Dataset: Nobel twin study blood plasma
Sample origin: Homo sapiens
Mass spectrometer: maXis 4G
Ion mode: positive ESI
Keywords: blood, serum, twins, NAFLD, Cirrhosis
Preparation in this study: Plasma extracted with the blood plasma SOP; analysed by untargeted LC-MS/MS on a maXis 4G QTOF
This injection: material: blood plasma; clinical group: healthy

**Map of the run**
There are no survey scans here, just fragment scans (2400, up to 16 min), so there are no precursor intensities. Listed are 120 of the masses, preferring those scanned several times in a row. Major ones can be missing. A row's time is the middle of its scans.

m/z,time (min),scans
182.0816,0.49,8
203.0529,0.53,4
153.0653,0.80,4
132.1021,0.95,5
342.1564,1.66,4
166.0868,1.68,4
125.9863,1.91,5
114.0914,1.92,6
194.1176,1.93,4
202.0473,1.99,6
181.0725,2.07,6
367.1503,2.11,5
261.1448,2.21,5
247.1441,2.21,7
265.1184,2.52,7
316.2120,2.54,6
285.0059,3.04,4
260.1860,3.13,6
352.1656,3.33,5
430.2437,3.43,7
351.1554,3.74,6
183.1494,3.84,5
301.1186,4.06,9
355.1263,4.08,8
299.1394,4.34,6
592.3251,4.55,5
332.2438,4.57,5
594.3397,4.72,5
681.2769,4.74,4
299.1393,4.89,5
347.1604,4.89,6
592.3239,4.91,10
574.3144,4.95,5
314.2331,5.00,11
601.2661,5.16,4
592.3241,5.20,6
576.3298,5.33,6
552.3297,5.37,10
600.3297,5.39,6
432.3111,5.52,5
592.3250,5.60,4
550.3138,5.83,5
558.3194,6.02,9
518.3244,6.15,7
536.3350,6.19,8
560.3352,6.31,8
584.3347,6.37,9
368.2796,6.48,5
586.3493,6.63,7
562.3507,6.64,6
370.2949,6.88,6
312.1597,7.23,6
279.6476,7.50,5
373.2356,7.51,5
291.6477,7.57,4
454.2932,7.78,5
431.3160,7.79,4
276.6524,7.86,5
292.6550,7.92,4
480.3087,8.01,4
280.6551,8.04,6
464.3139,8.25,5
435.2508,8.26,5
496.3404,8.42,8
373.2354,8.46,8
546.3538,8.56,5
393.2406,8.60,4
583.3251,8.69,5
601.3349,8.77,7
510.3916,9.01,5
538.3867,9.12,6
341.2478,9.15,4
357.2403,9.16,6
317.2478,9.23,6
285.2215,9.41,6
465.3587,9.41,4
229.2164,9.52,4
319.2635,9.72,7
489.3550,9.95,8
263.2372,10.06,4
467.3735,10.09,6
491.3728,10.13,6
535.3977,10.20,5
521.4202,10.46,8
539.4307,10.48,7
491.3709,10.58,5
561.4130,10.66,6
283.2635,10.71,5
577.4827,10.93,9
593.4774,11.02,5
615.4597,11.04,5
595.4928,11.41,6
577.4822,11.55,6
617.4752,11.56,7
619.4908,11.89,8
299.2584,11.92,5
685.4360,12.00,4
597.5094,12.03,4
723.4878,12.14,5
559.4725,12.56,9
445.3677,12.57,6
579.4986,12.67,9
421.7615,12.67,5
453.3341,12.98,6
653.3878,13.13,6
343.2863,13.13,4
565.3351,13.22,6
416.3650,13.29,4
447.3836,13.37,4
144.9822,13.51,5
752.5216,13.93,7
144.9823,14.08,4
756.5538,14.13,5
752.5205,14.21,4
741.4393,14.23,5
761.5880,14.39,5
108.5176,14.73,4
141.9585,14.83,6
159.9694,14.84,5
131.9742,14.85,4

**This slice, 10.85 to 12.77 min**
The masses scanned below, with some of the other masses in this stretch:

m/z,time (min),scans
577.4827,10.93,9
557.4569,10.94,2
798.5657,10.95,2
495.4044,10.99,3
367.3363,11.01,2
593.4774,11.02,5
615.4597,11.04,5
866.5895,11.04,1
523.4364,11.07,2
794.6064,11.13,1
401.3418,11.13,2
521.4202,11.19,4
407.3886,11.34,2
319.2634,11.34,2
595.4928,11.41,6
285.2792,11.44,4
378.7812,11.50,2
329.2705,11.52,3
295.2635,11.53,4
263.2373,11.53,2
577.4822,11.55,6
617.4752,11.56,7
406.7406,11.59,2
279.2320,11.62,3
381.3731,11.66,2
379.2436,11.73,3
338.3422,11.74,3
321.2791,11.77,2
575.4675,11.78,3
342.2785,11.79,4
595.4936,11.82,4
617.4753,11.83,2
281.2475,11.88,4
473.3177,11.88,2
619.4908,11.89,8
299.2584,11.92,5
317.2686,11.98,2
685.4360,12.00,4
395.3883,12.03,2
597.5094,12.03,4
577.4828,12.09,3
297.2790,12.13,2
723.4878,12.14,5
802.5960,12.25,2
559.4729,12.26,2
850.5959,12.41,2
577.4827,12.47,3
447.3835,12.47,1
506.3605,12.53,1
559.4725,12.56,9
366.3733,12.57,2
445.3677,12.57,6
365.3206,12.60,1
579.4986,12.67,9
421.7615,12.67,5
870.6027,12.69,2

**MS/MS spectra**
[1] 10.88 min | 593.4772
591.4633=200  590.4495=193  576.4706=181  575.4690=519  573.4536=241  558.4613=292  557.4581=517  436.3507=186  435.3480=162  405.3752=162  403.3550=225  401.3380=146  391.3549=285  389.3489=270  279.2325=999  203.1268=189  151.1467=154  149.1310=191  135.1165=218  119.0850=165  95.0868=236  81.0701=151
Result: Composition C36H65O6+; not identified further.

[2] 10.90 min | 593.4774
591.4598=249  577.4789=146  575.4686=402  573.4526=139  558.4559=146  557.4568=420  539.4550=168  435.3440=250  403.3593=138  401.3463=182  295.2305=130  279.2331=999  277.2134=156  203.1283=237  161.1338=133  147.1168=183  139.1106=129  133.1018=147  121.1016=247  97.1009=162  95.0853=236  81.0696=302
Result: Composition C36H65O6+; not identified further.
Fragment ions:
- m/z 575.4686 C36H63O5+
- m/z 557.4568 C36H61O4+
- m/z 279.2331 C18H31O2+
- m/z 203.1283 C10H19O4+
- m/z 147.1168 C11H15+
- m/z 133.1018 C10H13+
- m/z 121.1016 C9H13+
- m/z 97.1009 C7H13+
- m/z 95.0853 C7H11+
- m/z 81.0696 C6H9+

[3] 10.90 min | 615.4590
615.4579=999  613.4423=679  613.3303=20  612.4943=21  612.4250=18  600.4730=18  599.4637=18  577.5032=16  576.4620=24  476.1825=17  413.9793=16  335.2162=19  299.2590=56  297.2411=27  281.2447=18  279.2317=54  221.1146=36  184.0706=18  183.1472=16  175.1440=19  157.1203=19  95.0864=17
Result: Best ion formula, uncertain: C36H64NaO6+.

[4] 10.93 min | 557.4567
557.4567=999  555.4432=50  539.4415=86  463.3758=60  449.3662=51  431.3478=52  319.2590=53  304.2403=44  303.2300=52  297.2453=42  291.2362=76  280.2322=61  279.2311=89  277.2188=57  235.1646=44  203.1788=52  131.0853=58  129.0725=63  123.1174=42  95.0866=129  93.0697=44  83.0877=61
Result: Best ion formula, uncertain: C36H61O4+.

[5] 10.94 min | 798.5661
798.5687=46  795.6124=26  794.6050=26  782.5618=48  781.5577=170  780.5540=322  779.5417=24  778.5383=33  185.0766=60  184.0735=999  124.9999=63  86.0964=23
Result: Lipid PC 36:4;O (C44H80NO9P, [M+H]+); chains and positions are not fixed.
Fragment ions:
- m/z 798.5687 C44H81NO9P+ precursor
- m/z 780.5540 C44H79NO8P+
- m/z 124.9999 C2H6O4P+

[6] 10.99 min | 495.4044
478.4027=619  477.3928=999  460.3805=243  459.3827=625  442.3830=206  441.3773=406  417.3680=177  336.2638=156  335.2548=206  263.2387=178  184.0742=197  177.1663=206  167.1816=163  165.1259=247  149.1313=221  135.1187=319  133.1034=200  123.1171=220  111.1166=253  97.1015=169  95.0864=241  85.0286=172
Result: Composition C30H55O5+; not identified further.

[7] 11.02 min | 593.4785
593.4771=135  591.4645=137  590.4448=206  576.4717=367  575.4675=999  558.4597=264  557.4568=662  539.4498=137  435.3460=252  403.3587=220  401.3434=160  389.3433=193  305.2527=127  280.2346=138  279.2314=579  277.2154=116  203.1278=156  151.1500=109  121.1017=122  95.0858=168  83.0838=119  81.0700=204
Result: Composition C36H65O6+; not identified further.
Fragment ions:
- m/z 593.4771 C36H65O6+ precursor
- m/z 575.4675 C36H63O5+
- m/z 557.4568 C36H61O4+
- m/z 435.3460 C27H47O4+
- m/z 403.3587 C27H47O2+
- m/z 279.2314 C18H31O2+
- m/z 203.1278 C10H19O4+
- m/z 121.1017 C9H13+
- m/z 95.0858 C7H11+
- m/z 81.0700 C6H9+

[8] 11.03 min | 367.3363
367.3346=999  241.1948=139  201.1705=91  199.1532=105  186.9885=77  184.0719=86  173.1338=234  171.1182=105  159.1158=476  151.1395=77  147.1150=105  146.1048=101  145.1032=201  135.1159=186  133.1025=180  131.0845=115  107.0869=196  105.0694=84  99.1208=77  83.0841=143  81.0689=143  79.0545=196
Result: Composition C27H43+; not identified further. This scan alone may not settle the call.

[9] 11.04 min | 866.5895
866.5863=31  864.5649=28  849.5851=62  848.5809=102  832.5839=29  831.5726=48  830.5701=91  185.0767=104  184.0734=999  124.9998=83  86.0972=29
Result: C48H85NO10P+; most likely C48H84NO10P as [M+H]+. No structure assigned. Class: Glycerophospholipids.
Fragment ions:
- m/z 866.5863 C48H85NO10P+ precursor
- m/z 848.5809 C48H83NO9P+
- m/z 830.5701 C48H81NO8P+
- m/z 124.9998 C2H6O4P+

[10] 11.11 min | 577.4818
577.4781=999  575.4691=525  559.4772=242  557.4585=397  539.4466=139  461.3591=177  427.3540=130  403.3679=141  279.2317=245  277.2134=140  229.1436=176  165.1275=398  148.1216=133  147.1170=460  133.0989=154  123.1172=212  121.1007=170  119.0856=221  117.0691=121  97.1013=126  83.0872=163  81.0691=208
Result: Fragments with one fitting formula: 165.1275 C11H17O+, 147.1170 C11H15+, 123.1172 C9H15+, 119.0856 C9H11+, 97.1013 C7H13+. Tentative formulas, best first: C36H65O5+, score 0.30.

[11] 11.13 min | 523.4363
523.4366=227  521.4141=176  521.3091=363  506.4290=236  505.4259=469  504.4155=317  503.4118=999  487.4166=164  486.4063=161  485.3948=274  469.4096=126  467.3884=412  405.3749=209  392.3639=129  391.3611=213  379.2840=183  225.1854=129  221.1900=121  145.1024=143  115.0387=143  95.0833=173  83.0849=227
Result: Best ion formula, uncertain: C32H59O5+.

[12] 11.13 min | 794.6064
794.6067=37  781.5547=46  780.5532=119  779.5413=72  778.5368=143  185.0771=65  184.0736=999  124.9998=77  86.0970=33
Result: Lipid: PC O-38:5 (C46H84NO7P, [M+H]+).
Fragment ions:
- m/z 794.6067 C46H85NO7P+ precursor
- m/z 124.9998 C2H6O4P+

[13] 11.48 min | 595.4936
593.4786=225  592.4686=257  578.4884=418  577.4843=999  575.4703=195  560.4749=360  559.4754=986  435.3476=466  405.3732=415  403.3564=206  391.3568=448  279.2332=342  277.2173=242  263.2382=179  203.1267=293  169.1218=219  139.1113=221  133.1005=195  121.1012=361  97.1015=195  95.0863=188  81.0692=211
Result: Composition C36H67O6+; not identified further.
Fragment ions:
- m/z 577.4843 C36H65O5+
- m/z 435.3476 C27H47O4+
- m/z 405.3732 C27H49O2+
- m/z 403.3564 C27H47O2+
- m/z 391.3568 C26H47O2+
- m/z 277.2173 C18H29O2+
- m/z 169.1218 C10H17O2+
- m/z 139.1113 C9H15O+
- m/z 133.1005 C10H13+
- m/z 121.1012 C9H13+
- m/z 97.1015 C7H13+
- m/z 95.0863 C7H11+
- m/z 81.0692 C6H9+

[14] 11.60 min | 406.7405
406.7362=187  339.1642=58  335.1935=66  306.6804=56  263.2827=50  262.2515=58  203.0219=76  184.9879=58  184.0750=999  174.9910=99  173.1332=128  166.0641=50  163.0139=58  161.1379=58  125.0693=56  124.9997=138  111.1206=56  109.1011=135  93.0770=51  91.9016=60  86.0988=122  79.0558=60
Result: Fragments with one fitting formula: 173.1332 C13H17+, 109.1011 C8H13+.

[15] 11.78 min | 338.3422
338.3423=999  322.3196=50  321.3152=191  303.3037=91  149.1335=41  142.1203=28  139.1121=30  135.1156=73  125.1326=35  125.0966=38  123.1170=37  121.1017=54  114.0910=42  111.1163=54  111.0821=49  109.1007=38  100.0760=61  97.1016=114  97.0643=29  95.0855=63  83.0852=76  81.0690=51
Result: C22H44NO+; most likely C22H43NO as [M+H]+. No structure assigned.
Fragment ions:
- m/z 338.3423 C22H44NO+ precursor
- m/z 321.3152 C22H41O+
- m/z 149.1335 C11H17+
- m/z 139.1121 C9H15O+
- m/z 125.1326 C9H17+
- m/z 125.0966 C8H13O+
- m/z 123.1170 C9H15+
- m/z 121.1017 C9H13+
- m/z 114.0910 C6H12NO+
- m/z 111.1163 C8H15+
- m/z 109.1007 C8H13+
- m/z 100.0760 C5H10NO+
- m/z 97.1016 C7H13+
- m/z 97.0643 C6H9O+
- m/z 95.0855 C7H11+
- m/z 83.0852 C6H11+
- m/z 81.0690 C6H9+

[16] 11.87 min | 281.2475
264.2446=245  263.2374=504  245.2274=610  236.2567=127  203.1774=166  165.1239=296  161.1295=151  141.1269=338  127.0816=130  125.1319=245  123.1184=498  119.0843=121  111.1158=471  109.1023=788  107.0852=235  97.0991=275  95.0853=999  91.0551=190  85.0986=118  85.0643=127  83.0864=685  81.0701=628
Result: Composition C18H33O2+; not identified further.
Fragment ions:
- m/z 263.2374 C18H31O+
- m/z 245.2274 C18H29+
- m/z 141.1269 C9H17O+
- m/z 125.1319 C9H17+
- m/z 107.0852 C8H11+
- m/z 95.0853 C7H11+
- m/z 91.0551 C7H7+
- m/z 85.0643 C5H9O+
- m/z 83.0864 C6H11+
- m/z 81.0701 C6H9+

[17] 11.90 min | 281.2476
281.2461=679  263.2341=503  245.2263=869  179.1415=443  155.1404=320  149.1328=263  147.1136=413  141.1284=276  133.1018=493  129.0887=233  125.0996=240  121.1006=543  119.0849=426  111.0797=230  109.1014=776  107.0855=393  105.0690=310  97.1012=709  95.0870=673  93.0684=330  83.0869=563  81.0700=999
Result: Composition C18H33O2+; not identified further. Class: Fatty Acyls.
Fragment ions:
- m/z 281.2461 C18H33O2+ precursor
- m/z 245.2263 C18H29+
- m/z 149.1328 C11H17+
- m/z 141.1284 C9H17O+
- m/z 133.1018 C10H13+
- m/z 121.1006 C9H13+
- m/z 119.0849 C9H11+
- m/z 111.0797 C7H11O+
- m/z 109.1014 C8H13+
- m/z 107.0855 C8H11+
- m/z 105.0690 C8H9+
- m/z 97.1012 C7H13+
- m/z 81.0700 C6H9+

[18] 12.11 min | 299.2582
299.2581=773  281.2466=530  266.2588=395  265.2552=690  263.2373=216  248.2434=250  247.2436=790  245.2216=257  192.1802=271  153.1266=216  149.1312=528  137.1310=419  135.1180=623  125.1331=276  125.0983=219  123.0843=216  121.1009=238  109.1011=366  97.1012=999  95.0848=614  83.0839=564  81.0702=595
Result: Composition C18H35O3+; not identified further.

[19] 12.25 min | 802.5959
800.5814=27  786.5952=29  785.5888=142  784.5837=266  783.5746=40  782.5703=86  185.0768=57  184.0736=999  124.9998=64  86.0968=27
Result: Probably PC 36:2;O, C44H84NO9P, as [M+H]+.
Fragment ions:
- m/z 784.5837 C44H83NO8P+
- m/z 124.9998 C2H6O4P+

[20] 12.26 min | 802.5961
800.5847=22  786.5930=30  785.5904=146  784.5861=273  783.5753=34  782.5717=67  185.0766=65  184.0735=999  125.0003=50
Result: Lipid PC 36:2;O (C44H84NO9P, [M+H]+); chains and positions are not fixed.
Fragment ions:
- m/z 784.5861 C44H83NO8P+
- m/z 125.0003 C2H6O4P+

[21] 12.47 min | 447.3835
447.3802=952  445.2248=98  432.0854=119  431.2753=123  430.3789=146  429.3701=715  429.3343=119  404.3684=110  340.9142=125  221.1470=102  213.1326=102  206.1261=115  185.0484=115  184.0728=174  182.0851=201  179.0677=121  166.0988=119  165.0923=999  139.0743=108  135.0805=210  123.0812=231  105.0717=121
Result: Fragments with one fitting formula: 135.0805 C9H11O+.

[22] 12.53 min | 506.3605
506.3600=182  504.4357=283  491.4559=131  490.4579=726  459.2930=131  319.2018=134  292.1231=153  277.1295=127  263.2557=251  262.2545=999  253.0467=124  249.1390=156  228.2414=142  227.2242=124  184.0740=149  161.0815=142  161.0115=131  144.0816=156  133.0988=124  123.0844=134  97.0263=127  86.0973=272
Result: C26H53NO6P+; most likely C26H52NO6P as [M+H]+. No structure assigned.

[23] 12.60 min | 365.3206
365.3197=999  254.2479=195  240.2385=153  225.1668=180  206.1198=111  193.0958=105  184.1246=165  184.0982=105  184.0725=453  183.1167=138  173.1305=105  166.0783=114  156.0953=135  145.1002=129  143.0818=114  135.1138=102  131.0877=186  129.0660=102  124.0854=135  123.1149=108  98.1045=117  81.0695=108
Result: Fragments with one fitting formula: 143.0818 C6H11N2O2+, 129.0660 C5H9N2O2+, 81.0695 C6H9+.

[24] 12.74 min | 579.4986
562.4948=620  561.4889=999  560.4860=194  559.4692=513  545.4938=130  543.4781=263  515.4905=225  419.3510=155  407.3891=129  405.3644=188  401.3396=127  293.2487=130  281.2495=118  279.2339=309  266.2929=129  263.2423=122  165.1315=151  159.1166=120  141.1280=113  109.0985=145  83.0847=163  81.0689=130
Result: Composition C36H67O5+; not identified further.
Fragment ions:
- m/z 562.4948 C36H66O4+•
- m/z 561.4889 C36H65O4+
- m/z 543.4781 C36H63O3+
- m/z 419.3510 C27H47O3+
- m/z 407.3891 C27H51O2+
- m/z 293.2487 C19H33O2+
- m/z 159.1166 C12H15+
- m/z 141.1280 C9H17O+
- m/z 83.0847 C6H11+
- m/z 81.0689 C6H9+

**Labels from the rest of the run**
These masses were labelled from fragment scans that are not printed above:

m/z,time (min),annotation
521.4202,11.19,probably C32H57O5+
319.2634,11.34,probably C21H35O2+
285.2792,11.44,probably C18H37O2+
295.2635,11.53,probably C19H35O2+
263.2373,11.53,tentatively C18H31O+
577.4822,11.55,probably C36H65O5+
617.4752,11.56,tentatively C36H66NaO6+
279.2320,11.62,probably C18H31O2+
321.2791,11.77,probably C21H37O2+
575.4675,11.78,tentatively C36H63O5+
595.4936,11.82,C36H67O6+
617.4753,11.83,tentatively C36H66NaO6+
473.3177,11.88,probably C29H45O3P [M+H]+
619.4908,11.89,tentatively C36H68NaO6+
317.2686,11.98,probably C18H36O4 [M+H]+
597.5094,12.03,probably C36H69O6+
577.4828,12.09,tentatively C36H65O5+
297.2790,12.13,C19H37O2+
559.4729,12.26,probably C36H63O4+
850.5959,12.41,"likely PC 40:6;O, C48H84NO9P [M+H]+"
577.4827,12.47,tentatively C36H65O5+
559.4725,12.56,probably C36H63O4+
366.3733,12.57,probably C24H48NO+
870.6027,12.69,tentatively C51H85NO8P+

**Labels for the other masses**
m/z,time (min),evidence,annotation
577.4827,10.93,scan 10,unknown
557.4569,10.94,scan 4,tentatively C36H61O4+
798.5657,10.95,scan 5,"PC 36:4;O, C44H80NO9P [M+H]+"
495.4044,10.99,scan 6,probably C30H55O5+
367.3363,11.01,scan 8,probably C27H43+
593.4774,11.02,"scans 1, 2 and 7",probably C36H65O6+
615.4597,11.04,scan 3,tentatively C36H64NaO6+
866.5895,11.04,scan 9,probably C48H84NO10P [M+H]+
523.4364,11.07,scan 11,tentatively C32H59O5+
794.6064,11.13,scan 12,"PC O-38:5, C46H84NO7P [M+H]+"
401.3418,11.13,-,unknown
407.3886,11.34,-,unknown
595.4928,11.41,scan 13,C36H67O6+
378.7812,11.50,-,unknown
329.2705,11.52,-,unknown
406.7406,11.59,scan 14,unknown
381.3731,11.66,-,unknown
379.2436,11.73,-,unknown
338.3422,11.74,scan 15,probably C22H43NO [M+H]+
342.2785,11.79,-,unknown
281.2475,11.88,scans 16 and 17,C18H33O2+
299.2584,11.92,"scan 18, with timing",probably [M+H-H2O]+ of the molecule that gives 317.2686 (C18H36O4)
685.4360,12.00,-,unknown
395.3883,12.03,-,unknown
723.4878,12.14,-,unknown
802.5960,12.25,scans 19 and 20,"likely PC 36:2;O, C44H84NO9P [M+H]+"
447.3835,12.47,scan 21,unknown
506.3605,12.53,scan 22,probably C26H52NO6P [M+H]+
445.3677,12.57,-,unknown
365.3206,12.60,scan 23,unknown
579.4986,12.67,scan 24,C36H67O5+
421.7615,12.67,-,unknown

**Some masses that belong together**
- At 11.98 min, 2 masses probably come from one molecule, C18H36O4: 317.2686 [M+H]+ and 299.2584 [M+H-H2O]+.